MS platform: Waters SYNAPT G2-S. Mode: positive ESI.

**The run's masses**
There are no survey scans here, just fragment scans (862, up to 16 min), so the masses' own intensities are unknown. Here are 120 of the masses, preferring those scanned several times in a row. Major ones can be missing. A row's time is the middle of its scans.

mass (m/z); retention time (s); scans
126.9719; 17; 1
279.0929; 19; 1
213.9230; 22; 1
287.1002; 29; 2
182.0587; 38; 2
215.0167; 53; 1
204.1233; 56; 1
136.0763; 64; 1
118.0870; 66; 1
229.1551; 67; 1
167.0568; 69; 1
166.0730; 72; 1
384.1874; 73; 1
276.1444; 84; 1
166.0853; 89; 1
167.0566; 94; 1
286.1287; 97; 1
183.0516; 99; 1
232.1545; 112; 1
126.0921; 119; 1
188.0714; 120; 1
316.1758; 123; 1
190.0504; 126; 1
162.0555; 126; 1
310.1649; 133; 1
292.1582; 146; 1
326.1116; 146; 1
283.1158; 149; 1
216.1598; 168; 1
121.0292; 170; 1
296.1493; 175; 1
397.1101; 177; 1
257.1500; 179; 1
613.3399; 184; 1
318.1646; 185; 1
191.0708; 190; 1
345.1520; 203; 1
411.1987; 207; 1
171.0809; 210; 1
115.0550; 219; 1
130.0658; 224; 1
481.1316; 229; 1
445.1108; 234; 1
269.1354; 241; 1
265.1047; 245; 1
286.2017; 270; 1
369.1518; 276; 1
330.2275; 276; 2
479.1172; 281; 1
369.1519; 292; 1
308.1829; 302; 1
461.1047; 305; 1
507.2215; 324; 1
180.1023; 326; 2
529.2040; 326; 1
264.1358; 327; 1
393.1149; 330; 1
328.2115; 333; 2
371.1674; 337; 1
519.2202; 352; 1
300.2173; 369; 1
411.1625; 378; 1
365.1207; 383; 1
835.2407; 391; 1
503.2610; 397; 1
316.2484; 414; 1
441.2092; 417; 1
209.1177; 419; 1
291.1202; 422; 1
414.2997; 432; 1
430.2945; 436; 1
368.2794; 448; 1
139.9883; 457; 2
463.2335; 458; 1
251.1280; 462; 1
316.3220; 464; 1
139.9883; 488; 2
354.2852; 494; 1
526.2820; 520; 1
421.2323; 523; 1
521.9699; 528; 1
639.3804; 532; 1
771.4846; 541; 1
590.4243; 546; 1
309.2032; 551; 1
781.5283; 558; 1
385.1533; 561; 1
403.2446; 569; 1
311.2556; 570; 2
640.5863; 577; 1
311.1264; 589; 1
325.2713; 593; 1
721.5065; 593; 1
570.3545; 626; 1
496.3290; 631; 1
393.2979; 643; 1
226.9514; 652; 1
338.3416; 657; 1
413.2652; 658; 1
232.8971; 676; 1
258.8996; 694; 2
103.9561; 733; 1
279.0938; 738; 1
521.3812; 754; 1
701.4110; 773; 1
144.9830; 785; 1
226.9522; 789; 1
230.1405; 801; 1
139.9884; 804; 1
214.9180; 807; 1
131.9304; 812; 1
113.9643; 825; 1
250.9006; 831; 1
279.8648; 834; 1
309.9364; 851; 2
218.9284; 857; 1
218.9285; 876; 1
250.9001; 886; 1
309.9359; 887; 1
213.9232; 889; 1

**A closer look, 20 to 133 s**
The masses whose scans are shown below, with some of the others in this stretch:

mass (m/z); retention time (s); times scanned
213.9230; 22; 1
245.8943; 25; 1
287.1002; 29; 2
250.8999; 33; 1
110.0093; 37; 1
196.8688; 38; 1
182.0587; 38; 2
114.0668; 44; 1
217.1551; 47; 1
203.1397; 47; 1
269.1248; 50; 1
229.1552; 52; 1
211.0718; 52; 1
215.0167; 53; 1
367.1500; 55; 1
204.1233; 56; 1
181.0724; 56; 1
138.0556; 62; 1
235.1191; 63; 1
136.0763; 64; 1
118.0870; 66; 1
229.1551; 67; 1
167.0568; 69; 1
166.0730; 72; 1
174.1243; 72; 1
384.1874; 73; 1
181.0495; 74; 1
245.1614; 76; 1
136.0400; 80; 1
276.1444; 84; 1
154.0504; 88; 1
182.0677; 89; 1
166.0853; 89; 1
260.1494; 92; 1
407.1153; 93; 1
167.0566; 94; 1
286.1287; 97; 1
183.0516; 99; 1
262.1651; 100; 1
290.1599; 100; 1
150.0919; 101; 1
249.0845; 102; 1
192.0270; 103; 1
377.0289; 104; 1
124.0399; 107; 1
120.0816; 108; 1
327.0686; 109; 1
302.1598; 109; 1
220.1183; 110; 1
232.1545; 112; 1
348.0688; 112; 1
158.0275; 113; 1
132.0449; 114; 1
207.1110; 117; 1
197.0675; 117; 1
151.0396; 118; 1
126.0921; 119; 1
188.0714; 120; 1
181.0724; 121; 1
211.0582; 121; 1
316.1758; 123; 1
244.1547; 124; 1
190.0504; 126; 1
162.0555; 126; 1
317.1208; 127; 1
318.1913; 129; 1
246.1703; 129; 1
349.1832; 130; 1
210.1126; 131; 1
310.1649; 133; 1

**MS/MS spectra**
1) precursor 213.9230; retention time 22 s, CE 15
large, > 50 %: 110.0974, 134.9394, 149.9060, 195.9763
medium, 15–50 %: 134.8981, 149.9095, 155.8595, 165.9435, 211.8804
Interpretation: Losses from the precursor: CH2O2 + H2O to 149.9060. No formula scored well. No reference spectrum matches. The spectrum may be mixed.

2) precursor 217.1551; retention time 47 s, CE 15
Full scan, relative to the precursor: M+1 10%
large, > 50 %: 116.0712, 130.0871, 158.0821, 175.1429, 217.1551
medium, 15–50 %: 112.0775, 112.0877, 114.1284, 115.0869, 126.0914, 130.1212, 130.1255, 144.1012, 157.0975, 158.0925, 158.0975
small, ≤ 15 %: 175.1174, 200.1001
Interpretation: C10H21N2O3+; most likely C10H20N2O3 as [M+H]+. No structure assigned. Likely class: Carboxylic acids and derivatives.
Candidates for C10H20N2O3 [M+H]+, with the chance of each: CC(=O)NC(CCCNC(C)C)C(=O)O (in silico): 21%; other: 79%

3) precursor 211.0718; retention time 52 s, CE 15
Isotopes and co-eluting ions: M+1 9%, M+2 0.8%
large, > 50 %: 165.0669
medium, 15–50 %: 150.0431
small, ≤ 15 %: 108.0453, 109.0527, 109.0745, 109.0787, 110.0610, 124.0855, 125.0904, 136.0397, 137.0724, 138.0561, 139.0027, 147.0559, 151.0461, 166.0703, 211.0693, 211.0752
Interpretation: C9H11N2O4+; most likely C9H10N2O4 as [M+H]+. No structure assigned. Likely class: Carboxylic acids and derivatives.
Candidates for C9H10N2O4 [M+H]+, with the chance of each: 2-[(1-methyl-6-oxopyridine-3-carbonyl)amino]acetic acid, Cn1cc(C(=O)NCC(=O)O)ccc1=O: 13%; other: 87%

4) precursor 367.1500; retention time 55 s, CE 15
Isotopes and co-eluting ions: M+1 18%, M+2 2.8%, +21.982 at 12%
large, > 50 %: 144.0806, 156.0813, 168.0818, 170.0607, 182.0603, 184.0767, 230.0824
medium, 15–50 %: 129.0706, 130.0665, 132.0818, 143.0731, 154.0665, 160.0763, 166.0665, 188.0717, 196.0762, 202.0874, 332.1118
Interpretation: Fragment formulas: 156.0813 C11H10N+, 144.0806 C10H10N+. C17H23N2O7+ fits the precursor's mass; [M+H]+ of C17H22N2O7. Structure not assigned.

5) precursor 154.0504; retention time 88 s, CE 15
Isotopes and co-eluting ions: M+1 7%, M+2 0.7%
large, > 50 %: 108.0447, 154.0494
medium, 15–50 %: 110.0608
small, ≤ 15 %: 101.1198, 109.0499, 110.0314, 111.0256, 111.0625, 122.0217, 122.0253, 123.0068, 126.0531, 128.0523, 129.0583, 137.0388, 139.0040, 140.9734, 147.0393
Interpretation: The ion is C7H8NO3+.

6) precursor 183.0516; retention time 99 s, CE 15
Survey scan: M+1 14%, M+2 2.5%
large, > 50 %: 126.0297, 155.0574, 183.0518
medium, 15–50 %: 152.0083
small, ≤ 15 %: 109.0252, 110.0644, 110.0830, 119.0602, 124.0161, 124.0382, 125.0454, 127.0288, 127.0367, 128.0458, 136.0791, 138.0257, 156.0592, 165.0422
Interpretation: C6H7N4O3+; most likely C6H6N4O3 as [M+H]+. No structure assigned. Likely class: Imidazopyrimidines.
Candidates for C6H6N4O3 [M+H]+, with the chance of each: 1-methyluric acid, Cn1c(=O)[nH]c2[nH]c(=O)[nH]c2c1=O: 36%; 3-methyl-4,9-dihydropurine-2,6,8-trione, CN1C(=O)NC(=O)C2=NC(=O)NC21: 28%; CN1C(=O)NC(=N)C(=NC=O)C1=O: 17%; 2-methoxy-7,9-dihydro-1H-purine-6,8-dione, COc1nc2[nH]c(=O)[nH]c2c(=O)[nH]1: 8%; other: 11%

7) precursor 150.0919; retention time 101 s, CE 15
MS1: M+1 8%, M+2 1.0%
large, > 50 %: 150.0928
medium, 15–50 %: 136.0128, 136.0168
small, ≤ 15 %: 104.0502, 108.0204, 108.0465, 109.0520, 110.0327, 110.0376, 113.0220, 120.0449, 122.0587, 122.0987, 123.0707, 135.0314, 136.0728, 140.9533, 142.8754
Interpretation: Losses from the precursor: C2H6O to 104.0502. Tentative composition C9H12NO+. This scan alone may not settle the call.

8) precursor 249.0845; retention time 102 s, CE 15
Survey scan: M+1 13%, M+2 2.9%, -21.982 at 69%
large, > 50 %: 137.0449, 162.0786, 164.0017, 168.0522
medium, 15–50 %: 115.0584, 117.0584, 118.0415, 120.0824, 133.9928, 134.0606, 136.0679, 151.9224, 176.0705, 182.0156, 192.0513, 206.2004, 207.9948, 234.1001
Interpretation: Tentative composition C10H14N2NaO4+. Another ion of the same compound would help confirm this. Much of the strong signal is not assigned to this ion.

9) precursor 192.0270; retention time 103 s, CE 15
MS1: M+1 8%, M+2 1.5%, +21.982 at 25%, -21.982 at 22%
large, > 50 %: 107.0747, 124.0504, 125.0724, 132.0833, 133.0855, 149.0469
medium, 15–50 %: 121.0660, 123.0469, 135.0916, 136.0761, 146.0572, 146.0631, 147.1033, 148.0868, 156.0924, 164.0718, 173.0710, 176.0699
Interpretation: No formula scored well. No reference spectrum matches.

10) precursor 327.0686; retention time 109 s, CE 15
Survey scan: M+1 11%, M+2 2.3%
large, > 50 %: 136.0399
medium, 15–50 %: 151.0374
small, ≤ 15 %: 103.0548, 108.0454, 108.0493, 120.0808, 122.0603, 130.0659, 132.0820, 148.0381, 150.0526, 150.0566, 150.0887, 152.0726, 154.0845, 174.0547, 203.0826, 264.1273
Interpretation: Losses from the precursor: C6H8O6 to 151.0374. Tentative composition C12H16NaO9+. The call may need more than this one scan. Much of the strong signal is not assigned to this ion.

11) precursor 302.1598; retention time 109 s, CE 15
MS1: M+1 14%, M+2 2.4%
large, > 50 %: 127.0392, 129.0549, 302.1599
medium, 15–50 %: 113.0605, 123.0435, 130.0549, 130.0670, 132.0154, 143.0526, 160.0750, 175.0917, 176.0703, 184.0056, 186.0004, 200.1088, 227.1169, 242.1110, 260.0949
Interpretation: Tentative composition C14H24NO6+. This scan alone may not settle the call. Much of the strong signal is not assigned to this ion.

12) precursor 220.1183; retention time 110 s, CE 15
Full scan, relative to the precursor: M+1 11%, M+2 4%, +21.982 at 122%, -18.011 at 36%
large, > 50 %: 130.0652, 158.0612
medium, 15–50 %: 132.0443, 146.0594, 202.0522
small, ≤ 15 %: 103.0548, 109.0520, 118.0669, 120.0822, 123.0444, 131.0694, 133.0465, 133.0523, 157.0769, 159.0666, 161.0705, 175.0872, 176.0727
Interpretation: Likely pantothenic acid, CC(C)(CO)C(O)C(=O)NCCC(=O)O (C9H17NO5, [M+H]+). This scan alone may not settle the call.
Candidates for C9H17NO5 [M+H]+, with the chance of each: pantothenic acid, CC(C)(CO)C(O)C(=O)NCCC(=O)O: 75%; 3-[(2,4-dihydroxy-4-methylpentanoyl)amino]propanoic acid, CC(C)(O)CC(O)C(=O)NCCC(=O)O: 3%; other: 22%

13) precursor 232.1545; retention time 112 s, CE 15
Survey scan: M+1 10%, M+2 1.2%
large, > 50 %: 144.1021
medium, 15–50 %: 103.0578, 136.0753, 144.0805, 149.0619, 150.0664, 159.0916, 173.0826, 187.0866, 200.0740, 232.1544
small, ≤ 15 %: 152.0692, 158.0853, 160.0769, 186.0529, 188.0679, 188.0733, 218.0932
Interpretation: Losses from the precursor: C3H9N to 173.0826. Tentative composition C11H22NO4+. Much of the strong signal is not assigned to this ion.

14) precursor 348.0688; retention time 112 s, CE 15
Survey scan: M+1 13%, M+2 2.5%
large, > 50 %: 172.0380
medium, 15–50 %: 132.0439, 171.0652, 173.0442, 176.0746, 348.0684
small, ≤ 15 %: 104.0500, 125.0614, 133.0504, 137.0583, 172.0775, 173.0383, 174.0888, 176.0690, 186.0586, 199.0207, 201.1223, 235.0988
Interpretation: Losses from the precursor: C6H8O6 to 172.0380. C14H15NNaO8+; most likely C14H15NO8 as [M+Na]+. No structure assigned. Likely class: Organooxygen compounds. This scan alone may not settle the call.

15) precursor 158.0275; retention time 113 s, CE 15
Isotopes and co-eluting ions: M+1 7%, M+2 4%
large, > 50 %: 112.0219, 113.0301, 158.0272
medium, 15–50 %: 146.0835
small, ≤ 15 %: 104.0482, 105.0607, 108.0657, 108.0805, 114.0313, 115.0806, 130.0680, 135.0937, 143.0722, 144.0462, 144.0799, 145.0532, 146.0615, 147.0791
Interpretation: Losses from the precursor: CH2O2 to 112.0219. C6H8NO2S+; most likely C6H7NO2S as [M+H]+. No structure assigned.
Candidates for C6H7NO2S [M+H]+, with the chance of each: Cc1ncsc1CC(=O)O: 38%; other: 62%

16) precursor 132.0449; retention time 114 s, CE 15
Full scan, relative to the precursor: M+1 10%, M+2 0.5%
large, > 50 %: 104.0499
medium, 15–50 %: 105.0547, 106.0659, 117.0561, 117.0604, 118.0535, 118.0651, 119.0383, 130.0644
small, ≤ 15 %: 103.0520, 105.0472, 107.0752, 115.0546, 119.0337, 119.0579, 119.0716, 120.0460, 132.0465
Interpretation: Losses from the precursor: CO to 104.0499. Tentative composition C8H6NO+. This scan alone may not settle the call. Much of the strong signal is not assigned to this ion.

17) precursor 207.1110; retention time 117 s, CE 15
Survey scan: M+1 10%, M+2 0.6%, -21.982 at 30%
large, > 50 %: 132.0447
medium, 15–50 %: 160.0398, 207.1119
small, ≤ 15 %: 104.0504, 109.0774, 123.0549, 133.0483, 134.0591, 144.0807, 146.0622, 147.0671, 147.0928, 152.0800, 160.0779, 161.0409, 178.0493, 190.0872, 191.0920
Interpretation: By mass alone: 144.0807 C10H10N+, 109.0774 C6H9N2+. No formula scored well. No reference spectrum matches.

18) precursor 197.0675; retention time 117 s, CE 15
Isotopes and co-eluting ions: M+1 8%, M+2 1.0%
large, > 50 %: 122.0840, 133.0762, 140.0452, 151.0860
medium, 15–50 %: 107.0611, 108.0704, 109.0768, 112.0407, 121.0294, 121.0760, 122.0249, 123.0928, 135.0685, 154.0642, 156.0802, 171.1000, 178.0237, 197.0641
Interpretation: The ion is C7H9N4O3+. This scan alone may not settle the call. Much of the strong signal is not assigned to this ion.

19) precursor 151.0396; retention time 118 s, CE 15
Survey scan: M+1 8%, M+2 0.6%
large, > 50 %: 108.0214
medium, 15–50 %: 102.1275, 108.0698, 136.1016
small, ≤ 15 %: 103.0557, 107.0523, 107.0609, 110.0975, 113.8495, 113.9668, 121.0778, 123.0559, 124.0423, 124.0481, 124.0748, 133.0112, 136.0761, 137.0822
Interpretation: Tentative composition C8H7O3+. This scan alone may not settle the call.

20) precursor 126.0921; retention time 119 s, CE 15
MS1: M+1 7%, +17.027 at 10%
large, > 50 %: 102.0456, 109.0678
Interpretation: Tentative composition C7H12NO+. This scan alone may not settle the call.

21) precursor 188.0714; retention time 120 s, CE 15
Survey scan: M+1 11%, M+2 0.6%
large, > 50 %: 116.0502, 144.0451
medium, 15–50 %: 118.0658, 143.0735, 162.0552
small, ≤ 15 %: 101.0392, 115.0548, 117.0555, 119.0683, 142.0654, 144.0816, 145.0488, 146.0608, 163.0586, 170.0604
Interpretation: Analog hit: Methyl indole-3-carboxylate | COC(=O)c1c[nH]c2ccccc12 | [M+H]+ | delta +12.0000 | +C. 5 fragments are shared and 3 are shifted. So [M+H]+ of C11H9NO2. The scaffold is a hypothesis.

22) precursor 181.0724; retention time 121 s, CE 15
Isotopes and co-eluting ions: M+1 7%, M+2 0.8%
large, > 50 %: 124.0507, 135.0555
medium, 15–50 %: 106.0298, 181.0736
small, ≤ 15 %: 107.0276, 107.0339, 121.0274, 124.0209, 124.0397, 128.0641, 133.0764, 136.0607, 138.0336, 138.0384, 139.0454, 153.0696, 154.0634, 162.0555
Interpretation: Tentative composition C7H9N4O2+.

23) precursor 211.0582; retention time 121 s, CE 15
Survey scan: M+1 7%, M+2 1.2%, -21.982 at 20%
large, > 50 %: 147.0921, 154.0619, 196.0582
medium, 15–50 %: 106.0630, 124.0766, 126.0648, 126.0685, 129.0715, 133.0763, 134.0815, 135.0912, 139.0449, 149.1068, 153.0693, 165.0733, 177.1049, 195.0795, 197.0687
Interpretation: By mass alone: 134.0815 C5H12NO3+. No formula scored well. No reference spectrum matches.

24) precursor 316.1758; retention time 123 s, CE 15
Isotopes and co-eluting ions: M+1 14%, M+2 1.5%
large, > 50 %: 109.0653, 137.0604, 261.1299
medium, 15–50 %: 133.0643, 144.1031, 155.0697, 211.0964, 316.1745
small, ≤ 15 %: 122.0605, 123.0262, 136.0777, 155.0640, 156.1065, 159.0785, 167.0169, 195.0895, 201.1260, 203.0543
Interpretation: Tentative composition C15H26NO6+. This scan alone may not settle the call.

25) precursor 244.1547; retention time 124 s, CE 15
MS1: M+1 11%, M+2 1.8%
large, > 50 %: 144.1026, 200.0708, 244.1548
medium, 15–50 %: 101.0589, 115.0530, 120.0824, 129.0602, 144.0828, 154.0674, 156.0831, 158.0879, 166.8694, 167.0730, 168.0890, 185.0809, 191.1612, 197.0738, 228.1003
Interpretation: Losses from the precursor: C3H9N to 185.0809. Tentative composition C12H22NO4+. Much of the strong signal is not assigned to this ion.

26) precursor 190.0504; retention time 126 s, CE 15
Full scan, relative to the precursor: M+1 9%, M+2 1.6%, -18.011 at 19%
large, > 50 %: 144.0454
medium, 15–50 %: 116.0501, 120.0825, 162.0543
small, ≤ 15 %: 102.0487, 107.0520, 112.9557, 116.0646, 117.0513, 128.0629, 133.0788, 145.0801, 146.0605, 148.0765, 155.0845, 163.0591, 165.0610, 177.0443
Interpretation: Assigned product ions: 144.0454 C9H6NO+, 116.0501 C8H6N+. The ion is C10H8NO3+.
Candidates for C10H7NO3 [M+H]+, with the chance of each: Kynurenic acid, O=C(O)c1cc(=O)c2ccccc2[nH]1: 10%; 8-hydroxy-2-quinolinecarboxylic acid, O=C(O)c1ccc2cccc(O)c2n1: 3%; other: 87%

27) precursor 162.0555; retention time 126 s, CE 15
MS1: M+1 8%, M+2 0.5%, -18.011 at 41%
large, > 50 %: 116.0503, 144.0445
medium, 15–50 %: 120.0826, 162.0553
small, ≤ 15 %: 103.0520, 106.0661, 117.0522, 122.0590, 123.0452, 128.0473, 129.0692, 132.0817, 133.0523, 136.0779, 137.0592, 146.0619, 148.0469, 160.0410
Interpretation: Losses from the precursor: H2O to 144.0445, CH2O2 to 116.0503. Tentative composition C9H8NO2+.

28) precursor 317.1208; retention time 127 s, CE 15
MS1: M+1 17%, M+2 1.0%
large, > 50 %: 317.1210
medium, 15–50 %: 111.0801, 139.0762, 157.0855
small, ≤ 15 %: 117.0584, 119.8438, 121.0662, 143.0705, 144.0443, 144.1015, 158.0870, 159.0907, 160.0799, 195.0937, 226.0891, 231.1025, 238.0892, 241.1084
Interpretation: No formula scored well. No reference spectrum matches.

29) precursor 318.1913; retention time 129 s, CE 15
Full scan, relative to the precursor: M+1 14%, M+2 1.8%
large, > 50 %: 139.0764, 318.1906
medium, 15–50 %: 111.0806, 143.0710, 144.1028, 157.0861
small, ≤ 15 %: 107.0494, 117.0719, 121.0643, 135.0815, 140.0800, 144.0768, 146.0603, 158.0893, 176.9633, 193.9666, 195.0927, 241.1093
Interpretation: Likely the lipid CAR 8:1;O2 (C15H27NO6, [M+H]+).

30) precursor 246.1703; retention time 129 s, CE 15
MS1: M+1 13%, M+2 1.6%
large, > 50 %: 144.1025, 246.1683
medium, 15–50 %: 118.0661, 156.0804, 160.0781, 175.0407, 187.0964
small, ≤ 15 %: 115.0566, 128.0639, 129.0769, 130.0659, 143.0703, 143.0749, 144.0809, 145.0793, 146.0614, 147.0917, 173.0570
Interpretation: Losses from the precursor: C3H9N to 187.0964. Assigned product ions: 187.0964 C9H15O4+, 144.1025 C7H14NO2+, 118.0661 C8H8N+. Tentative composition C12H24NO4+.

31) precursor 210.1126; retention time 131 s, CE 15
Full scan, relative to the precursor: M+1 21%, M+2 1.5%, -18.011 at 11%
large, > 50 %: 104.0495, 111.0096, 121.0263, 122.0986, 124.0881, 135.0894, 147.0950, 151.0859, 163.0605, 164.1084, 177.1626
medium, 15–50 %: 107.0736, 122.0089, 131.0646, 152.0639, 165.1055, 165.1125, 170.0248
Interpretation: Losses from the precursor: CH2O2 to 164.1084. Tentative composition C11H16NO3+. Much of the strong signal is not assigned to this ion.

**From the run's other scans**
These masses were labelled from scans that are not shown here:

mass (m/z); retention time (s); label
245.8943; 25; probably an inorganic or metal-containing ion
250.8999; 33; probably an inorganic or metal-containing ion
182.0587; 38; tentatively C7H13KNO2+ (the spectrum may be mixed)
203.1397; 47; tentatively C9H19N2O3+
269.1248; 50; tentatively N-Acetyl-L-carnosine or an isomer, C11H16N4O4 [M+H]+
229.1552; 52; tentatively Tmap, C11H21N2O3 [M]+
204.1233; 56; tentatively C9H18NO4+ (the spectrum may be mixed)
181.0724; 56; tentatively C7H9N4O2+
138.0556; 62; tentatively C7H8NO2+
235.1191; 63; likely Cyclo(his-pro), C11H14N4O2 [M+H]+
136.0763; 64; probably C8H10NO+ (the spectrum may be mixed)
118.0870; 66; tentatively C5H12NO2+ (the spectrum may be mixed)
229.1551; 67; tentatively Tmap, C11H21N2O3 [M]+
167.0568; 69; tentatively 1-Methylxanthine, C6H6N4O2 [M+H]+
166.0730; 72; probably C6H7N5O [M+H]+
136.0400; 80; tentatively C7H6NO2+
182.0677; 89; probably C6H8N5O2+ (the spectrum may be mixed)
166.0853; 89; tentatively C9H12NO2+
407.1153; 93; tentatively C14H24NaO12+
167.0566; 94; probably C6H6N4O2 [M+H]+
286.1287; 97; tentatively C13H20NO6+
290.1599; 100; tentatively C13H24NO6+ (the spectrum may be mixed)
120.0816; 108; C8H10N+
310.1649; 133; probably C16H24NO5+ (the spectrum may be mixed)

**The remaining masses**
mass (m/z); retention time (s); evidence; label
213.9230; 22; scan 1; not assigned
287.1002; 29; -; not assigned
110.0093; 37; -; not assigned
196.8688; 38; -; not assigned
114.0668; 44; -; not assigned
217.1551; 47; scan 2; probably C10H20N2O3 [M+H]+
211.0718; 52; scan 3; probably C9H10N2O4 [M+H]+
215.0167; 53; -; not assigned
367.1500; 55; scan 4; probably C17H22N2O7 [M+H]+
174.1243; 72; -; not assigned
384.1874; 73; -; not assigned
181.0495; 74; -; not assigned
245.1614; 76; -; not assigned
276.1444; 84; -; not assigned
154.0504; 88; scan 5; C7H8NO3+
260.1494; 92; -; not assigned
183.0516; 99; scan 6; probably C6H6N4O3 [M+H]+
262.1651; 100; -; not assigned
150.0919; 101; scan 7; tentatively C9H12NO+
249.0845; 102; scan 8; tentatively C10H14N2NaO4+ (the spectrum may be mixed)
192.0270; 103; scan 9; not assigned
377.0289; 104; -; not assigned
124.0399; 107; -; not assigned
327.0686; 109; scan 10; tentatively C12H16NaO9+ (the spectrum may be mixed)
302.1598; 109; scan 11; tentatively C14H24NO6+ (the spectrum may be mixed)
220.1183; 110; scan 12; likely pantothenic acid, C9H17NO5 [M+H]+
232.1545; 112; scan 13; tentatively C11H22NO4+ (the spectrum may be mixed)
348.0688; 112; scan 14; probably C14H15NO8 [M+Na]+
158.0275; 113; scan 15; probably C6H7NO2S [M+H]+
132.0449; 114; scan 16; tentatively C8H6NO+ (the spectrum may be mixed)
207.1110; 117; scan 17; not assigned
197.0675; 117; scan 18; probably C7H9N4O3+ (the spectrum may be mixed)
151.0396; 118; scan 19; tentatively C8H7O3+
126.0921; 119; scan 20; tentatively C7H12NO+
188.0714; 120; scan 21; probably C11H9NO2 [M+H]+
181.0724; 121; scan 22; tentatively C7H9N4O2+
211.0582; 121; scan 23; not assigned
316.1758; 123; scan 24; tentatively C15H26NO6+
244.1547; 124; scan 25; tentatively C12H22NO4+ (the spectrum may be mixed)
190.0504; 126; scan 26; C10H8NO3+
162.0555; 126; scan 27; tentatively C9H8NO2+
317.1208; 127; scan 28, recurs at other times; not assigned (perhaps background, or a peak's tail)
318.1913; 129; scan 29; likely CAR 8:1;O2, C15H27NO6 [M+H]+
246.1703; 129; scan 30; tentatively C12H24NO4+
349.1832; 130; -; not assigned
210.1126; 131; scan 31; tentatively C11H16NO3+ (the spectrum may be mixed)